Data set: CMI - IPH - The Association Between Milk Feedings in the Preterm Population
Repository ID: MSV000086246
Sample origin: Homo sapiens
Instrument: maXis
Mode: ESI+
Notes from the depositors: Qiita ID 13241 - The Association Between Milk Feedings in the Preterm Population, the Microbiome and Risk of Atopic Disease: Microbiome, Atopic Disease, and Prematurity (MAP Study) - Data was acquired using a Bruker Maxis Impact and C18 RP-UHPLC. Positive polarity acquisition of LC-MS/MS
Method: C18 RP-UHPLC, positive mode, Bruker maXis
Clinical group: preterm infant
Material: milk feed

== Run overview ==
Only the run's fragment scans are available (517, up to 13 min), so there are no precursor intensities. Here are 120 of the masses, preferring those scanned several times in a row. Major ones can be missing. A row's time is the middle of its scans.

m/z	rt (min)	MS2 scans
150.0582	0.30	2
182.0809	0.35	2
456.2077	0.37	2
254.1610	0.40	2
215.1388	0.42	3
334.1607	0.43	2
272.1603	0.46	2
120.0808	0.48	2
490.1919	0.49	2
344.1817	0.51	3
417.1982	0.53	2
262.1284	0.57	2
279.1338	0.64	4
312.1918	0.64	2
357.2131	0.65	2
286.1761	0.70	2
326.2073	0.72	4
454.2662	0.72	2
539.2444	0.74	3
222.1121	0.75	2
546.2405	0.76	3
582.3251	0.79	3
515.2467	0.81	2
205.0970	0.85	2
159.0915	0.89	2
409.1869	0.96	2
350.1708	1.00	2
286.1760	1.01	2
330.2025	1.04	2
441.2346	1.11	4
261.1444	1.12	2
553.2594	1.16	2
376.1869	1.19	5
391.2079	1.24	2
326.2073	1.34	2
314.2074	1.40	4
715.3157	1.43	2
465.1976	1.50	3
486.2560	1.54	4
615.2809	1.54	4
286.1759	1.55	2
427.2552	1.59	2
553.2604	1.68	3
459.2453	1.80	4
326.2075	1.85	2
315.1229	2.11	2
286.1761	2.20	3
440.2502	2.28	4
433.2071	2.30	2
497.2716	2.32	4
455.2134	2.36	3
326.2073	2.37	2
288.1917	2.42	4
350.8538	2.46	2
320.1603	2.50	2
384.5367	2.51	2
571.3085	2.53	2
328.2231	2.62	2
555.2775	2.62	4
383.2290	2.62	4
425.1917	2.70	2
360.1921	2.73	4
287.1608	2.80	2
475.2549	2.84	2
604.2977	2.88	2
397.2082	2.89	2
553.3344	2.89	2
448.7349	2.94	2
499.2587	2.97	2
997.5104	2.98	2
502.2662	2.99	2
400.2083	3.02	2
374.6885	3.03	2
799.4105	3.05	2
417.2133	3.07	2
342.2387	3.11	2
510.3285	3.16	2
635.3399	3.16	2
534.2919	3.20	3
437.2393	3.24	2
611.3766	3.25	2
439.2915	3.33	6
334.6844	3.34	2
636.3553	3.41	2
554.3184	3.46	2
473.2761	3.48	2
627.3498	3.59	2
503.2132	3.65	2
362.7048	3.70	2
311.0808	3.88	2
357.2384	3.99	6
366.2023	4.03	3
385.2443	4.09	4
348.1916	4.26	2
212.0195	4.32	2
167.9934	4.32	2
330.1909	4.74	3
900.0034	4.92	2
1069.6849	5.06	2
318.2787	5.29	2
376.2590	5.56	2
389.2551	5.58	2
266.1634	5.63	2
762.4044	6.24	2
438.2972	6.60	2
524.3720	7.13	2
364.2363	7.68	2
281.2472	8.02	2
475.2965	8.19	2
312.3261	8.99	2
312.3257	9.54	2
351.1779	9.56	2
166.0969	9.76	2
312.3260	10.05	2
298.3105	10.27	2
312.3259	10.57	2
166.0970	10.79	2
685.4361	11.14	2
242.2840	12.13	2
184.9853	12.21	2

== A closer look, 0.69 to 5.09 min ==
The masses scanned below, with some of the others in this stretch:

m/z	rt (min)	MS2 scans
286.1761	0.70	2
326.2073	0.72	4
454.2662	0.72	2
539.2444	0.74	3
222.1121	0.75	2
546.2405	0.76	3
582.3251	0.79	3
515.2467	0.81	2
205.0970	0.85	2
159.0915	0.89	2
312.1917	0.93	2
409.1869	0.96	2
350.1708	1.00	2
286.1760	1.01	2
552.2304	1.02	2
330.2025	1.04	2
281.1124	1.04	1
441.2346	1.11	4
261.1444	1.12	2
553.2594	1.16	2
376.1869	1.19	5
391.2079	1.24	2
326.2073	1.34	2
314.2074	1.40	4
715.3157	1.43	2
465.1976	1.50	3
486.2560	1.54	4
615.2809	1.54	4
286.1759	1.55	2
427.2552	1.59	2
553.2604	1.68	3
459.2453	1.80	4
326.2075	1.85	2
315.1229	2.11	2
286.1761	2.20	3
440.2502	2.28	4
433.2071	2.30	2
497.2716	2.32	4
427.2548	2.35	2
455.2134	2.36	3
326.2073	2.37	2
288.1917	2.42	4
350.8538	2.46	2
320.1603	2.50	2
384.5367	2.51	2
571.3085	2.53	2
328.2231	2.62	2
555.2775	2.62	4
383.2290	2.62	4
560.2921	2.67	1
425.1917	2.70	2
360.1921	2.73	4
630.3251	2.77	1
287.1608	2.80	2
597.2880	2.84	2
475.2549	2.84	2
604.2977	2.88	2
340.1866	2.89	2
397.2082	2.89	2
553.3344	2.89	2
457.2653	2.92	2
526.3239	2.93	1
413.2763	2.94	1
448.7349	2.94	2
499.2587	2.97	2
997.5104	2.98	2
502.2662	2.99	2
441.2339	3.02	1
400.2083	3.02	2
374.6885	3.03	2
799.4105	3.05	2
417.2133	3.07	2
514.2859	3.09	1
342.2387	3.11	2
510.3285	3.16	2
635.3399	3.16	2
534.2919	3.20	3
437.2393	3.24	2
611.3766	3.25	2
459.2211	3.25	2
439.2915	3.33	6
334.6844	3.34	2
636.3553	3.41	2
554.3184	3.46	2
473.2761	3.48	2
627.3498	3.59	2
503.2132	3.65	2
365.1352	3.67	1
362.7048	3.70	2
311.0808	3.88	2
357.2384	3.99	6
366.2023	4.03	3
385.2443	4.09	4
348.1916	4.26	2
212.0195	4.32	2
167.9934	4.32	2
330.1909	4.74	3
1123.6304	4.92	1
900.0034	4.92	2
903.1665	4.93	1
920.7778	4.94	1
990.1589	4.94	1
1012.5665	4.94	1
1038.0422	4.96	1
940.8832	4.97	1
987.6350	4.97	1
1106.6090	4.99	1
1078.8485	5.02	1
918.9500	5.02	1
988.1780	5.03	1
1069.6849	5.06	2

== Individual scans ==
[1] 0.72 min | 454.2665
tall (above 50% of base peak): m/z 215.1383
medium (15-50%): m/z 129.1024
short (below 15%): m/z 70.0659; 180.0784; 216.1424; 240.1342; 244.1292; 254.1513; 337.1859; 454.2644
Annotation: C21H36N5O6+; most likely C21H35N5O6 as [M+H]+. No structure assigned. This scan alone may not settle the call. (p = 0.91).
Possible structures for C21H35N5O6 [M+H]+ (probability): CC(C)C(NC(=O)C1CCCN1C(=O)C(CCCCN)NC(=O)C1CCC(=O)N1)C(=O)O (in silico) 0.20; none of these 0.80
Peaks: 70.0659: C4H8N+; 129.1024: C6H13N2O+; 180.0784: C10H12O3+•; 215.1383: C10H19N2O3+; 240.1342: C11H18N3O3+; 244.1292: C10H18N3O4+; 454.2644: C21H36N5O6+ (precursor)

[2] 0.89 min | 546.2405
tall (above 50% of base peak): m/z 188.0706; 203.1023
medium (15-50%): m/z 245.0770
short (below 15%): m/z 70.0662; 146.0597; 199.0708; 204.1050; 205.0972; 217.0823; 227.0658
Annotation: The ion is C22H36N5O11+. (p = 0.91).
Peaks: 146.0597: C9H8NO+; 188.0706: C11H10NO2+; 199.0708: C8H11N2O4+; 203.1023: C8H15N2O4+; 205.0972: C11H13N2O2+; 217.0823: C8H13N2O5+; 227.0658: C9H11N2O5+; 245.0770: C9H13N2O6+

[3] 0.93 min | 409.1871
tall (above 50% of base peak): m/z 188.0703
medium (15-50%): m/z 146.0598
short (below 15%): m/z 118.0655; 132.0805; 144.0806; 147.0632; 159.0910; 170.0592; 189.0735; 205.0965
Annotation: The ion is C22H25N4O4+. (p = 0.99). Likely class: Indoles and derivatives.
Peaks: 144.0806: C10H10N+; 146.0598: C9H8NO+; 159.0910: C10H11N2+; 188.0703: C11H10NO2+; 205.0965: C11H13N2O2+

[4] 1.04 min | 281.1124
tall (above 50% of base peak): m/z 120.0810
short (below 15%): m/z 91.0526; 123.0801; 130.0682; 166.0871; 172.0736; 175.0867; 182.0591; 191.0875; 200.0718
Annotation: C13H17N2O5+; most likely C13H16N2O5 as [M+H]+. No structure assigned. This scan alone may not settle the call. (p = 0.80).
Possible structures for C13H16N2O5 [M+H]+ (probability): beta-aspartyl-phenylalanine, NC(CC(=O)NC(Cc1ccccc1)C(=O)O)C(=O)O 0.39; Asp-Phe, NC(CC(=O)O)C(=O)NC(Cc1ccccc1)C(=O)O 0.04; none of these 0.57
Peaks: 120.0810: C8H10N+; 123.0801: C8H11O+; 166.0871: C9H12NO2+; 175.0867: C10H11N2O+; 182.0591: C12H8NO+

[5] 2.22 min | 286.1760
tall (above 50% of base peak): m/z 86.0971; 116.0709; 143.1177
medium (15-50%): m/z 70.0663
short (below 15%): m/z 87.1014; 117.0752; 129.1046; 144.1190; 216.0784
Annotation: C13H24N3O4+; most likely C13H23N3O4 as [M+H]+. No structure assigned. (p = 0.99). Likely class: Carboxylic acids and derivatives.
Possible structures for C13H23N3O4 [M+H]+ (probability): Gly-Ile-Pro, CCC(C)C(NC(=O)CN)C(=O)N1CCCC1C(=O)O 0.46; Gly-Leu-Pro, CC(C)CC(NC(=O)CN)C(=O)N1CCCC1C(=O)O 0.04; none of these 0.50
Peaks: 86.0971: C5H12N+; 116.0709: C5H10NO2+; 143.1177: C7H15N2O+

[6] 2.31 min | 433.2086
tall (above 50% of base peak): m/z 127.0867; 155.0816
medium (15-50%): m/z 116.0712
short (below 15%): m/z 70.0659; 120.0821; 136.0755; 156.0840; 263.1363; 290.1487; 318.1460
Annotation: C21H29N4O6+; most likely C21H28N4O6 as [M+H]+. No structure assigned. (p = 0.99).
Possible structures for C21H28N4O6 [M+H]+ (probability): NCC(=O)N1CCCC1C(=O)NC(Cc1ccc(O)cc1)C(=O)N1CCCC1C(=O)O (in silico) 0.22; none of these 0.78
Peaks: 70.0659: C4H8N+; 116.0712: C5H10NO2+; 127.0867: C6H11N2O+; 136.0755: C8H10NO+; 155.0816: C7H11N2O2+

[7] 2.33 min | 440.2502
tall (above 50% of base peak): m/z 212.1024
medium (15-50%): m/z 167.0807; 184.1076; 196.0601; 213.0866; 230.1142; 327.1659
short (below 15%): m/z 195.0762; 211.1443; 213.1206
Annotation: C20H34N5O6+; most likely C20H33N5O6 as [M+H]+. No structure assigned. (p = 0.99).
Possible structures for C20H33N5O6 [M+H]+ (probability): CCC(C)C(N)C(=O)N1CCCC1C(=O)NC(CC(N)=O)C(=O)N1CCCC1C(=O)O (in silico) 0.07; CC(C)CC(N)C(=O)N1CCCC1C(=O)NC(CC(N)=O)C(=O)N1CCCC1C(=O)O (in silico) 0.05; none of these 0.88
Peaks: 167.0807: C8H11N2O2+; 184.1076: C8H14N3O2+; 195.0762: C9H11N2O3+; 196.0601: C9H10NO4+; 211.1443: C11H19N2O2+; 212.1024: C9H14N3O3+; 213.0866: C9H13N2O4+; 230.1142: C9H16N3O4+; 327.1659: C14H23N4O5+

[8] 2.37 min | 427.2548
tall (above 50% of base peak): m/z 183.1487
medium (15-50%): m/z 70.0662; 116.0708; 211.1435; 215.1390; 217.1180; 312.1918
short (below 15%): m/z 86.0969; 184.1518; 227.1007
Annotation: C20H35N4O6+; most likely C20H34N4O6 as [M+H]+. No structure assigned. (p = 1.00).
Peaks: 86.0969: C5H12N+; 116.0708: C5H10NO2+; 183.1487: C10H19N2O+; 211.1435: C11H19N2O2+; 215.1390: C10H19N2O3+; 217.1180: C9H17N2O4+; 312.1918: C15H26N3O4+

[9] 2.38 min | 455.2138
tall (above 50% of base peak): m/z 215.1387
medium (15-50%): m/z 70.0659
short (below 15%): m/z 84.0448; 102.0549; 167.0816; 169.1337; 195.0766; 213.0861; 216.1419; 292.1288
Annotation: C20H31N4O8+; most likely C20H30N4O8 as [M+H]+. No structure assigned. (p = 0.99). Likely class: Polypeptides.
Possible structures for C20H30N4O8 [M+H]+ (probability): CC(C)C(NC(=O)C1CCCN1C(=O)C(CCC(=O)O)NC(=O)C1CCC(=O)N1)C(=O)O (in silico) 0.22; none of these 0.78
Peaks: 70.0659: C4H8N+; 84.0448: C4H6NO+; 167.0816: C8H11N2O2+; 169.1337: C9H17N2O+; 195.0766: C9H11N2O3+; 213.0861: C9H13N2O4+; 215.1387: C10H19N2O3+

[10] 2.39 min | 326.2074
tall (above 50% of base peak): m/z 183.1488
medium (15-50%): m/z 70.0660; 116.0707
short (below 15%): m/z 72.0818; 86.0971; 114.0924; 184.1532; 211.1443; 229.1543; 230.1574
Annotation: C16H28N3O4+; most likely C16H27N3O4 as [M+H]+. No structure assigned. (p = 0.97).
Possible structures for C16H27N3O4 [M+H]+ (probability): Pro-Leu-Pro, CC(C)CC(NC(=O)C1CCCN1)C(=O)N1CCCC1C(=O)O 0.21; Pro-Ile-Pro, CCC(C)C(NC(=O)C1CCCN1)C(=O)N1CCCC1C(=O)O 0.18; none of these 0.61
Peaks: 70.0660: C4H8N+; 86.0971: C5H12N+; 116.0707: C5H10NO2+; 183.1488: C10H19N2O+; 211.1443: C11H19N2O2+; 229.1543: C11H21N2O3+ (C5H7NO lost)

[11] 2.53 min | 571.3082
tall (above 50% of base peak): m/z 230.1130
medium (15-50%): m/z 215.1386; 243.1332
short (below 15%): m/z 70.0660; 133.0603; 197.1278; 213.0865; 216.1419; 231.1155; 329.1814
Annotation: C25H43N6O9+; most likely C25H42N6O9 as [M+H]+. No structure assigned. (p = 0.99). Likely class: Polypeptides.
Possible structures for C25H42N6O9 [M+H]+ (probability): CCC(C)C(NC(=O)C(N)CCC(=O)O)C(=O)NC(C(=O)N1CCCC1C(=O)NC(CC(N)=O)C(=O)O)C(C)C 0.49; none of these 0.51
Peaks: 70.0660: C4H8N+; 133.0603: C4H9N2O3+; 197.1278: C10H17N2O2+; 213.0865: C9H13N2O4+; 215.1386: C10H19N2O3+; 230.1130: C9H16N3O4+; 243.1332: C11H19N2O4+

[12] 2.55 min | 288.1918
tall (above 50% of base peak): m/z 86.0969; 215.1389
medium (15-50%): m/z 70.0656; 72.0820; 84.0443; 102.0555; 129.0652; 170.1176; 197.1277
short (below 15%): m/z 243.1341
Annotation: C13H26N3O4+; most likely C13H25N3O4 as [M+H]+. No structure assigned. (p = 0.95).
Possible structures for C13H25N3O4 [M+H]+ (probability): Ile-Gly-Val, CCC(C)C(N)C(=O)NCC(=O)NC(C(=O)O)C(C)C 0.13; none of these 0.87
Peaks: 70.0656: C4H8N+; 84.0443: C4H6NO+; 86.0969: C5H12N+; 102.0555: C4H8NO2+; 129.0652: C5H9N2O2+; 170.1176: C9H16NO2+; 197.1277: C10H17N2O2+ (C3H9NO2 lost); 215.1389: C10H19N2O3+ (C3H7NO lost); 243.1341: C11H19N2O4+ (C2H7N lost)

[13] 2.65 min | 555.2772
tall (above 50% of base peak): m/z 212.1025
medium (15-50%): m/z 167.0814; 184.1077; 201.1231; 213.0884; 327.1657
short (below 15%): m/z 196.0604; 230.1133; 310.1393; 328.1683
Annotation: C24H39N6O9+; most likely C24H38N6O9 as [M+H]+. No structure assigned. (p = 0.99).
Possible structures for C24H38N6O9 [M+H]+ (probability): CCC(C)C(NC(=O)C(N)CC(=O)O)C(=O)N1CCCC1C(=O)NC(CC(N)=O)C(=O)N1CCCC1C(=O)O (in silico) 0.07; CC(C)CC(NC(=O)C(N)CC(=O)O)C(=O)N1CCCC1C(=O)NC(CC(N)=O)C(=O)N1CCCC1C(=O)O (in silico) 0.03; none of these 0.90
Peaks: 167.0814: C8H11N2O2+; 184.1077: C8H14N3O2+; 196.0604: C9H10NO4+; 201.1231: C9H17N2O3+; 212.1025: C9H14N3O3+; 213.0884: C10H9N6+; 230.1133: C9H16N3O4+; 310.1393: C14H20N3O5+

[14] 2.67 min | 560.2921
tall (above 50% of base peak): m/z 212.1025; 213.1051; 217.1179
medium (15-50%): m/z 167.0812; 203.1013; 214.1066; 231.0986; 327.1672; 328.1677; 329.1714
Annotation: C24H42N5O10+; most likely C24H41N5O10 as [M+H]+. No structure assigned. (p = 0.92).
Peaks: 167.0812: C8H11N2O2+; 212.1025: C9H14N3O3+; 214.1066: C10H16NO4+; 217.1179: C9H17N2O4+; 329.1714: C15H25N2O6+

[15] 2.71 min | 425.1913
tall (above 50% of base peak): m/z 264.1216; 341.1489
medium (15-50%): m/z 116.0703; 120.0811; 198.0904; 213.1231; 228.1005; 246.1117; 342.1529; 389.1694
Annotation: C20H29N2O8+; most likely C20H28N2O8 as [M+H]+. No structure assigned.

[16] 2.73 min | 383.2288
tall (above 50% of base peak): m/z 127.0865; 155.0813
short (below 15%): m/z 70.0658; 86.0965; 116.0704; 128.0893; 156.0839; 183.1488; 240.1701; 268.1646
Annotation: C18H31N4O5+; most likely C18H30N4O5 as [M+H]+. No structure assigned. (p = 0.97).
Possible structures for C18H30N4O5 [M+H]+ (probability): CCC(C)C(NC(=O)C1CCCN1C(=O)CN)C(=O)N1CCCC1C(=O)O 0.21; CC(C)CC(NC(=O)C1CCCN1C(=O)CN)C(=O)N1CCCC1C(=O)O (in silico) 0.08; none of these 0.71
Peaks: 70.0658: C4H8N+; 116.0704: C5H10NO2+; 127.0865: C6H11N2O+; 155.0813: C7H11N2O2+; 240.1701: C12H22N3O2+; 268.1646: C13H22N3O3+

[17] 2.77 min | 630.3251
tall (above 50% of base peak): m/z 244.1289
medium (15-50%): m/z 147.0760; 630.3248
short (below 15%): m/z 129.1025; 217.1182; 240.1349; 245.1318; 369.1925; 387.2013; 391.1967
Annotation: C30H44N7O8+; most likely C30H43N7O8 as [M+H]+. No structure assigned. (p = 0.92). Likely class: Polypeptides.
Possible structures for C30H43N7O8 [M+H]+ (probability): NCCCCC(NC(=O)C1CCC(=O)N1)C(=O)NC(Cc1ccccc1)C(=O)N1CCCC1C(=O)NC(CCC(N)=O)C(=O)O (in silico) 0.21; none of these 0.79
Peaks: 129.1025: C6H13N2O+; 147.0760: C5H11N2O3+; 217.1182: C9H17N2O4+; 240.1349: C11H18N3O3+; 244.1289: C10H18N3O4+; 369.1925: C20H25N4O3+; 387.2013: C19H31O8+; 391.1967: C19H27N4O5+; 630.3248: C30H44N7O8+ (precursor)

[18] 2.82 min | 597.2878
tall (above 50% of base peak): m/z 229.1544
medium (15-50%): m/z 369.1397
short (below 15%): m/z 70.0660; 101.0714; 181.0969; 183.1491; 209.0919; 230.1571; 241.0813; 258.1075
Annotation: C26H41N6O10+; most likely C26H40N6O10 as [M+H]+. No structure assigned. (p = 0.94).
Possible structures for C26H40N6O10 [M+H]+ (probability): CCC(C)C(NC(=O)C1CCCN1C(=O)C(CCC(N)=O)NC(=O)C(CCC(=O)O)NC(=O)C1CCC(=O)N1)C(=O)O (in silico) 0.11; CC(C)CC(NC(=O)C1CCCN1C(=O)C(CCC(N)=O)NC(=O)C(CCC(=O)O)NC(=O)C1CCC(=O)N1)C(=O)O (in silico) 0.03; none of these 0.86
Peaks: 70.0660: C4H8N+; 101.0714: C4H9N2O+; 181.0969: C9H13N2O2+; 183.1491: C10H19N2O+; 209.0919: C10H13N2O3+; 229.1544: C11H21N2O3+; 241.0813: C10H13N2O5+; 258.1075: C10H16N3O5+; 369.1397: C15H21N4O7+

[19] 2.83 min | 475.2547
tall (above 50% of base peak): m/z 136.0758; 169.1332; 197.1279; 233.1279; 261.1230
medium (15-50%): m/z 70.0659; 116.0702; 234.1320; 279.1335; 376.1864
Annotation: C24H35N4O6+; most likely C24H34N4O6 as [M+H]+. No structure assigned. (p = 0.97).
Possible structures for C24H34N4O6 [M+H]+ (probability): CC(C)C(N)C(=O)N1CCCC1C(=O)NC(Cc1ccc(O)cc1)C(=O)N1CCCC1C(=O)O (in silico) 0.23; none of these 0.77
Peaks: 70.0659: C4H8N+; 116.0702: C5H10NO2+; 136.0758: C8H10NO+; 169.1332: C9H17N2O+; 197.1279: C10H17N2O2+; 233.1279: C13H17N2O2+; 261.1230: C14H17N2O3+; 279.1335: C14H19N2O4+; 376.1864: C19H26N3O5+ (C5H9NO lost)

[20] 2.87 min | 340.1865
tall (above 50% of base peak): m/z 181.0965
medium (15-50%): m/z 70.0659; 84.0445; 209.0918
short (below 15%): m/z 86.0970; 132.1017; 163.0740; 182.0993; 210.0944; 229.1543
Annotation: C16H26N3O5+; most likely C16H25N3O5 as [M+H]+. No structure assigned. (p = 0.97).
Possible structures for C16H25N3O5 [M+H]+ (probability): CCC(C)C(NC(=O)C1CCCN1C(=O)C1CCC(=O)N1)C(=O)O (in silico) 0.06; CC(C)CC(NC(=O)C1CCCN1C(=O)C1CCC(=O)N1)C(=O)O (in silico) 0.04; none of these 0.90
Peaks: 70.0659: C4H8N+; 84.0445: C4H6NO+; 86.0970: C5H12N+; 132.1017: C6H14NO2+; 181.0965: C9H13N2O2+; 209.0918: C10H13N2O3+; 229.1543: C11H21N2O3+

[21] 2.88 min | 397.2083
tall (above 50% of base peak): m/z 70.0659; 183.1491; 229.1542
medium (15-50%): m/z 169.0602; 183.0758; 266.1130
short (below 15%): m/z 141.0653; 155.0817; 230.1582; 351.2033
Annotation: C18H29N4O6+; most likely C18H28N4O6 as [M+H]+. No structure assigned. (p = 0.92).
Possible structures for C18H28N4O6 [M+H]+ (probability): CCC(C)C(NC(=O)C1CCCN1C(=O)CNC(=O)C1CCC(=O)N1)C(=O)O (in silico) 0.08; CC(C)CC(NC(=O)C1CCCN1C(=O)CNC(=O)C1CCC(=O)N1)C(=O)O (in silico) 0.04; none of these 0.88
Peaks: 70.0659: C4H8N+; 141.0653: C6H9N2O2+; 155.0817: C7H11N2O2+; 169.0602: C7H9N2O3+; 183.0758: C8H11N2O3+; 183.1491: C10H19N2O+; 229.1542: C11H21N2O3+; 266.1130: C12H16N3O4+; 351.2033: C17H27N4O4+ (CH2O2 lost)

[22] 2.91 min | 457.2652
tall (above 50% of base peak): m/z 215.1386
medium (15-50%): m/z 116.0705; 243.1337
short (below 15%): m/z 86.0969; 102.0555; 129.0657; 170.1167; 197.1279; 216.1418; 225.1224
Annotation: The ion is C21H37N4O7+. (p = 0.92).
Peaks: 86.0969: C5H12N+; 102.0555: C4H8NO2+; 116.0705: C5H10NO2+; 170.1167: C9H16NO2+; 197.1279: C10H17N2O2+; 215.1386: C10H19N2O3+; 225.1224: C11H17N2O3+; 243.1337: C11H19N2O4+

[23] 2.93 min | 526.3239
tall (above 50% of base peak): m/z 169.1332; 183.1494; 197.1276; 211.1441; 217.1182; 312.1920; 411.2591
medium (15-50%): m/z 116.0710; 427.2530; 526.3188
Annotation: C25H44N5O7+; most likely C25H43N5O7 as [M+H]+. No structure assigned. (p = 1.00).
Peaks: 116.0710: C5H10NO2+; 169.1332: C9H17N2O+; 183.1494: C10H19N2O+; 197.1276: C10H17N2O2+; 211.1441: C11H19N2O2+; 217.1182: C9H17N2O4+; 312.1920: C15H26N3O4+; 411.2591: C20H35N4O5+; 526.3188: C25H44N5O7+ (precursor)

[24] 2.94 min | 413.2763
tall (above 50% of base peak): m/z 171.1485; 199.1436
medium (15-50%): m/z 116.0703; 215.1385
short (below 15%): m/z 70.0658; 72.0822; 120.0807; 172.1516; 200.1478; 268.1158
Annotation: C20H37N4O5+; most likely C20H36N4O5 as [M+H]+. No structure assigned. (p = 0.99). Likely class: Polypeptides.
Possible structures for C20H36N4O5 [M+H]+ (probability): CC(C)C(N)C(=O)NC(C(=O)NC(C(=O)N1CCCC1C(=O)O)C(C)C)C(C)C (in silico) 0.19; none of these 0.81
Peaks: 70.0658: C4H8N+; 116.0703: C5H10NO2+; 120.0807: C8H10N+; 171.1485: C9H19N2O+; 199.1436: C10H19N2O2+; 215.1385: C10H19N2O3+

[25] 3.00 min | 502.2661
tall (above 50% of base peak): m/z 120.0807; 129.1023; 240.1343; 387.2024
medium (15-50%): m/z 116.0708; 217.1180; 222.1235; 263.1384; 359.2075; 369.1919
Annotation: C25H36N5O6+; most likely C25H35N5O6 as [M+H]+. No structure assigned. (p = 0.99).
Peaks: 116.0708: C5H10NO2+; 120.0807: C8H10N+; 129.1023: C6H13N2O+; 217.1180: C9H17N2O4+; 222.1235: C11H16N3O2+; 240.1343: C11H18N3O3+; 263.1384: C14H19N2O3+; 359.2075: C19H27N4O3+; 369.1919: C20H25N4O3+; 387.2024: C20H27N4O4+

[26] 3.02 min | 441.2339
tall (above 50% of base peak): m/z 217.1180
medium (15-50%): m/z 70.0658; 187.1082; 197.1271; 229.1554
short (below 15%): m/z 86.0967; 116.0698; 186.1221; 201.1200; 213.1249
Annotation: C20H33N4O7+; most likely C20H32N4O7 as [M+H]+. No structure assigned. (p = 0.91).
Peaks: 70.0658: C4H8N+; 86.0967: C5H12N+; 116.0698: C5H10NO2+; 187.1082: C8H15N2O3+; 217.1180: C9H17N2O4+; 229.1554: C11H21N2O3+

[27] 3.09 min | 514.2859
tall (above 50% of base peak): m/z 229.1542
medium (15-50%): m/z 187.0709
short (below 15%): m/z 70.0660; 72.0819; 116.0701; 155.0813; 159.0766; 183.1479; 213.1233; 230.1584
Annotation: The ion is C23H40N5O8+. (p = 0.99).
Peaks: 70.0660: C4H8N+; 159.0766: C6H11N2O3+; 187.0709: C7H11N2O4+; 213.1233: C10H17N2O3+; 229.1542: C11H21N2O3+

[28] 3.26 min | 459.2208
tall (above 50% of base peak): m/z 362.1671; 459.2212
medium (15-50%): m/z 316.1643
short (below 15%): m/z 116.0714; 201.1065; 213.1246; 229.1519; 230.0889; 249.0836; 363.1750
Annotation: C21H32N4NaO6+; most likely C21H32N4O6 as [M+Na]+. No structure assigned.

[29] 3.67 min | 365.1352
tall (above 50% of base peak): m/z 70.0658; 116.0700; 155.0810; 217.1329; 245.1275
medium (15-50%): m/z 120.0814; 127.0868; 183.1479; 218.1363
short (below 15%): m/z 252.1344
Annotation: By mass alone: 155.0810 C7H11N2O2+, 127.0868 C6H11N2O+.

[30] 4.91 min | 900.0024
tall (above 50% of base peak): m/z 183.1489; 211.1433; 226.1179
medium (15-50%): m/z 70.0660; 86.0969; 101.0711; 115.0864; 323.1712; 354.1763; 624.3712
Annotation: By mass alone: 115.0864 C5H11N2O+, 101.0711 C4H9N2O+.

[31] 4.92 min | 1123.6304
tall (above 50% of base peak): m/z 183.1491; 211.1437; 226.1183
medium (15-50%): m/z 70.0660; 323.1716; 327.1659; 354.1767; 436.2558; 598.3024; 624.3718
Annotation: Unknown.

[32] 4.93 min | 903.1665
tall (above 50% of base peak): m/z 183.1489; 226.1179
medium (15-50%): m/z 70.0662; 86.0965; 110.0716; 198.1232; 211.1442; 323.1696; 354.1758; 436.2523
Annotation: By mass alone: 110.0716 C5H8N3+, 86.0965 C5H12N+. Possible markers: 110.0716 (histidine immonium), 86.0965 (leucine or isoleucine immonium).

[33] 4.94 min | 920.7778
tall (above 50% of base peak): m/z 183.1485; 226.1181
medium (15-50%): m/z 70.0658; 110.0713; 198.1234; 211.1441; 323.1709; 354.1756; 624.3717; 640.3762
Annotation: By mass alone: 110.0713 C5H8N3+. Possible markers: 110.0713 (histidine immonium).

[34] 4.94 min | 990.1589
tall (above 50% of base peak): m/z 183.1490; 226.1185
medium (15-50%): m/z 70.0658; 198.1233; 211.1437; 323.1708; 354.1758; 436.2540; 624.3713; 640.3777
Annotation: Unknown.

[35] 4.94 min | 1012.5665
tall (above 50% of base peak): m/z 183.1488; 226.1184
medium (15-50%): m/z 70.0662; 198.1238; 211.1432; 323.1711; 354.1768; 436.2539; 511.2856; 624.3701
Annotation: No confident match or formula.

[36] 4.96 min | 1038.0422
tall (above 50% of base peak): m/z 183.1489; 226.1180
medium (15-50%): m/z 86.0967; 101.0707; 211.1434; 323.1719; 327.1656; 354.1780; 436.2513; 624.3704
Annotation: By mass alone: 101.0707 C4H9N2O+, 86.0967 C5H12N+. Possible markers: 86.0967 (leucine or isoleucine immonium).

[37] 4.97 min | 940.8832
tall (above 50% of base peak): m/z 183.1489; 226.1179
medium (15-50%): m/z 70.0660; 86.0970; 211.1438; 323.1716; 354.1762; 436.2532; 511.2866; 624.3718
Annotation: Unknown.

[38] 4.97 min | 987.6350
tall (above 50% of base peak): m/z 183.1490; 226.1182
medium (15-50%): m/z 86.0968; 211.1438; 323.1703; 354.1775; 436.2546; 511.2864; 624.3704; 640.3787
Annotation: By mass alone: 86.0968 C5H12N+. Possible markers: 86.0968 (leucine or isoleucine immonium).

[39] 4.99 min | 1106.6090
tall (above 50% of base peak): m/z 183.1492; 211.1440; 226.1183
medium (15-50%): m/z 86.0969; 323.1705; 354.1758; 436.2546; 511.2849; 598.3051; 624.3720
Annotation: By mass alone: 86.0969 C5H12N+. Possible markers: 86.0969 (leucine or isoleucine immonium).

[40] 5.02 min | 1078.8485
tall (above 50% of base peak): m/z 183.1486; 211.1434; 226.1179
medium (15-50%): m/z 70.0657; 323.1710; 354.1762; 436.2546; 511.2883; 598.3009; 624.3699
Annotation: Unassigned.

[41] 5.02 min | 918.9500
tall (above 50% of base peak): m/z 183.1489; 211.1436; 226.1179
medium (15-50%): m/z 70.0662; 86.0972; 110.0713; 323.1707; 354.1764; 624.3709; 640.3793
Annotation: By mass alone: 110.0713 C5H8N3+. Possible markers: 110.0713 (histidine immonium).

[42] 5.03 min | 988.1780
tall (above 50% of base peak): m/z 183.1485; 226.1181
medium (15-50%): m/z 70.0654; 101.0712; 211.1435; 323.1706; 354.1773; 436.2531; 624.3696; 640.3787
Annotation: By mass alone: 101.0712 C4H9N2O+, 70.0654 C4H8N+. Possible markers: 70.0654 (proline immonium).

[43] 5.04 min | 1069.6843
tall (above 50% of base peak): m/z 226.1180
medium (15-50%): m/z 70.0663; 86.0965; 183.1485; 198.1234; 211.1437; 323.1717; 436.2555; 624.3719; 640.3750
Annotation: By mass alone: 86.0965 C5H12N+. Possible markers: 86.0965 (leucine or isoleucine immonium).

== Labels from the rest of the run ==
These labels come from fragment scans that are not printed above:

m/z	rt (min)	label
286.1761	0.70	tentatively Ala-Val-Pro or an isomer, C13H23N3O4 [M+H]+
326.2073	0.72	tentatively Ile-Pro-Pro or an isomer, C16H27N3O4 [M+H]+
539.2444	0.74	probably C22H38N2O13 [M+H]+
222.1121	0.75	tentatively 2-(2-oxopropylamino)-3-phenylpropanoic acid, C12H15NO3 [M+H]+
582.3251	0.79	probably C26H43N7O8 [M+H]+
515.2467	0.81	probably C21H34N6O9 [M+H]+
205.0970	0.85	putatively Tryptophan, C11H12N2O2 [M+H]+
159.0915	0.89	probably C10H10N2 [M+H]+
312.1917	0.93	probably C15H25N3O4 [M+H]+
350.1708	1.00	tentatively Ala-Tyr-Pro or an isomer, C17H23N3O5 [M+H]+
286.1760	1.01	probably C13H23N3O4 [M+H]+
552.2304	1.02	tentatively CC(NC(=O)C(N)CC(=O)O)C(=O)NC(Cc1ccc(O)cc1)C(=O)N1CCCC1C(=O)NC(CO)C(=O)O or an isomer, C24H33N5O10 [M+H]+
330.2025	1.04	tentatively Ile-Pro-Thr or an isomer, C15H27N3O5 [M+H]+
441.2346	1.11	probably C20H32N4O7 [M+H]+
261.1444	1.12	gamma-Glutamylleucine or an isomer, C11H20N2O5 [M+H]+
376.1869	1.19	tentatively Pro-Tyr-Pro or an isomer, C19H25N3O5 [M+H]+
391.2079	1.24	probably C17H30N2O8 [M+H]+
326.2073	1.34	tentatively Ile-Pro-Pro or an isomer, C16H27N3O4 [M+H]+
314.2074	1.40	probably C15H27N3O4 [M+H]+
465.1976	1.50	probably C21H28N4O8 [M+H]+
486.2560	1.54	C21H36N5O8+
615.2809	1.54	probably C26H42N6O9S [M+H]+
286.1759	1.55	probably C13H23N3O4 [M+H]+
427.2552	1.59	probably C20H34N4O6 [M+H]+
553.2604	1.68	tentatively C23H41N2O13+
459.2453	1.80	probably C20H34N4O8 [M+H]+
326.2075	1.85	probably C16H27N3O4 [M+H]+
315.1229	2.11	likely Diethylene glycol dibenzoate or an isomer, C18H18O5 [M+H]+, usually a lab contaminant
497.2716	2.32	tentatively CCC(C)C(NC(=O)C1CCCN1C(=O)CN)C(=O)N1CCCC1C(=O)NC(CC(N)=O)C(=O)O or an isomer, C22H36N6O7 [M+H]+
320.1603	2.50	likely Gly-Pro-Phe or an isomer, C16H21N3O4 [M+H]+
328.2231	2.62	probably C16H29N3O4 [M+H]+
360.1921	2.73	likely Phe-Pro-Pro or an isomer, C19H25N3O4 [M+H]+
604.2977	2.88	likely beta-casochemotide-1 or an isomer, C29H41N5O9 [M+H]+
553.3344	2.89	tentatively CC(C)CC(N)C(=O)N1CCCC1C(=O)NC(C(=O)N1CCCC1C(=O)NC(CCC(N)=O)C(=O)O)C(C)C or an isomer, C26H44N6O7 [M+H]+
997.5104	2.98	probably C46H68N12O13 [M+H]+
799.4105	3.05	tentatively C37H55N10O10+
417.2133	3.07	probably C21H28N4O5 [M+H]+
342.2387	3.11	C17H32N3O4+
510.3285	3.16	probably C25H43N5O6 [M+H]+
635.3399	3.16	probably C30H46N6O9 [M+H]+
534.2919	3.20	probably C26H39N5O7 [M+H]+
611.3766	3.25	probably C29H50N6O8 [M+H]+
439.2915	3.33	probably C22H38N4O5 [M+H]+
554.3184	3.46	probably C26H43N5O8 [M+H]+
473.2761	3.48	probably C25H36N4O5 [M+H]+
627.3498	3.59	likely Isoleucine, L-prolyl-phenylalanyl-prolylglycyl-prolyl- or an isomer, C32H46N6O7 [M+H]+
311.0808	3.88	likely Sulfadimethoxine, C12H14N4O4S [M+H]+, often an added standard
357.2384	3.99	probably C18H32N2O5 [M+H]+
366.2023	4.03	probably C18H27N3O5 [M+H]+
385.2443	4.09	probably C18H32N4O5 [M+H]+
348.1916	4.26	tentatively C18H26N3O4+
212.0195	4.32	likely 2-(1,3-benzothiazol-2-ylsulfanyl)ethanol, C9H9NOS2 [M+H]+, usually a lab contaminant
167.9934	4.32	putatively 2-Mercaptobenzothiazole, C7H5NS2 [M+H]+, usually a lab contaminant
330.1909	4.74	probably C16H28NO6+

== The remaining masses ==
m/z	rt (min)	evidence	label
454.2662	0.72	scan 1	probably C21H35N5O6 [M+H]+
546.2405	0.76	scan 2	C22H36N5O11+
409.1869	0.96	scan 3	C22H25N4O4+
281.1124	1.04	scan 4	probably C13H16N2O5 [M+H]+
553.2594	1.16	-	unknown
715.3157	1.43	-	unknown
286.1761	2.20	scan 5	probably C13H23N3O4 [M+H]+
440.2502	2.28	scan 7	probably C20H33N5O6 [M+H]+
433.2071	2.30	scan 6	probably C21H28N4O6 [M+H]+
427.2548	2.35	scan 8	probably C20H34N4O6 [M+H]+
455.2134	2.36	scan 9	probably C20H30N4O8 [M+H]+
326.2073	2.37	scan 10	probably C16H27N3O4 [M+H]+
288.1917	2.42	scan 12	probably C13H25N3O4 [M+H]+
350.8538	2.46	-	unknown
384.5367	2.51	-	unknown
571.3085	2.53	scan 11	probably C25H42N6O9 [M+H]+
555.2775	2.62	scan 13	probably C24H38N6O9 [M+H]+
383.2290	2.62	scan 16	probably C18H30N4O5 [M+H]+
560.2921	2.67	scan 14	probably C24H41N5O10 [M+H]+
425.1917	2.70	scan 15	probably C20H28N2O8 [M+H]+
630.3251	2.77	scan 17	probably C30H43N7O8 [M+H]+
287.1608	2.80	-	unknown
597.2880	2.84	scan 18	probably C26H40N6O10 [M+H]+
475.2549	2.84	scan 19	probably C24H34N4O6 [M+H]+
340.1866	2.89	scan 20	probably C16H25N3O5 [M+H]+
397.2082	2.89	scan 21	probably C18H28N4O6 [M+H]+
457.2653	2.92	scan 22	C21H37N4O7+
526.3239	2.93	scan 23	probably C25H43N5O7 [M+H]+
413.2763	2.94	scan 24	probably C20H36N4O5 [M+H]+
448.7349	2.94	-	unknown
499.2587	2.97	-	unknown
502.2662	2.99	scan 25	probably C25H35N5O6 [M+H]+
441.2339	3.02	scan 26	probably C20H32N4O7 [M+H]+
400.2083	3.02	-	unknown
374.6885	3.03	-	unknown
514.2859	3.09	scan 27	C23H40N5O8+
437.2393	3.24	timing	probably [M+H]+ of the molecule that gives 459.2211 (C21H32N4O6)
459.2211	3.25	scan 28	probably C21H32N4O6 [M+Na]+
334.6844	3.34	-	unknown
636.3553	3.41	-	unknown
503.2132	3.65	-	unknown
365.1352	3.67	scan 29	unknown
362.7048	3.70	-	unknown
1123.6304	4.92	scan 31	unknown
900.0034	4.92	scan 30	unknown
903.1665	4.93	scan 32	unknown
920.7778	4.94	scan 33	unknown
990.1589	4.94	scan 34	unknown
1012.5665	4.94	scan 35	unknown
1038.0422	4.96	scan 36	unknown
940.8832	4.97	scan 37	unknown
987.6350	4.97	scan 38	unknown
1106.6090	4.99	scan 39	unknown
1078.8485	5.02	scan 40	unknown
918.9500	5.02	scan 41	unknown
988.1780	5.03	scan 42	unknown
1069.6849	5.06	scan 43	unknown

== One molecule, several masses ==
- At 3.25 min, 2 masses probably come from one molecule, C21H32N4O6: 459.2211 [M+Na]+ and 437.2393 [M+H]+.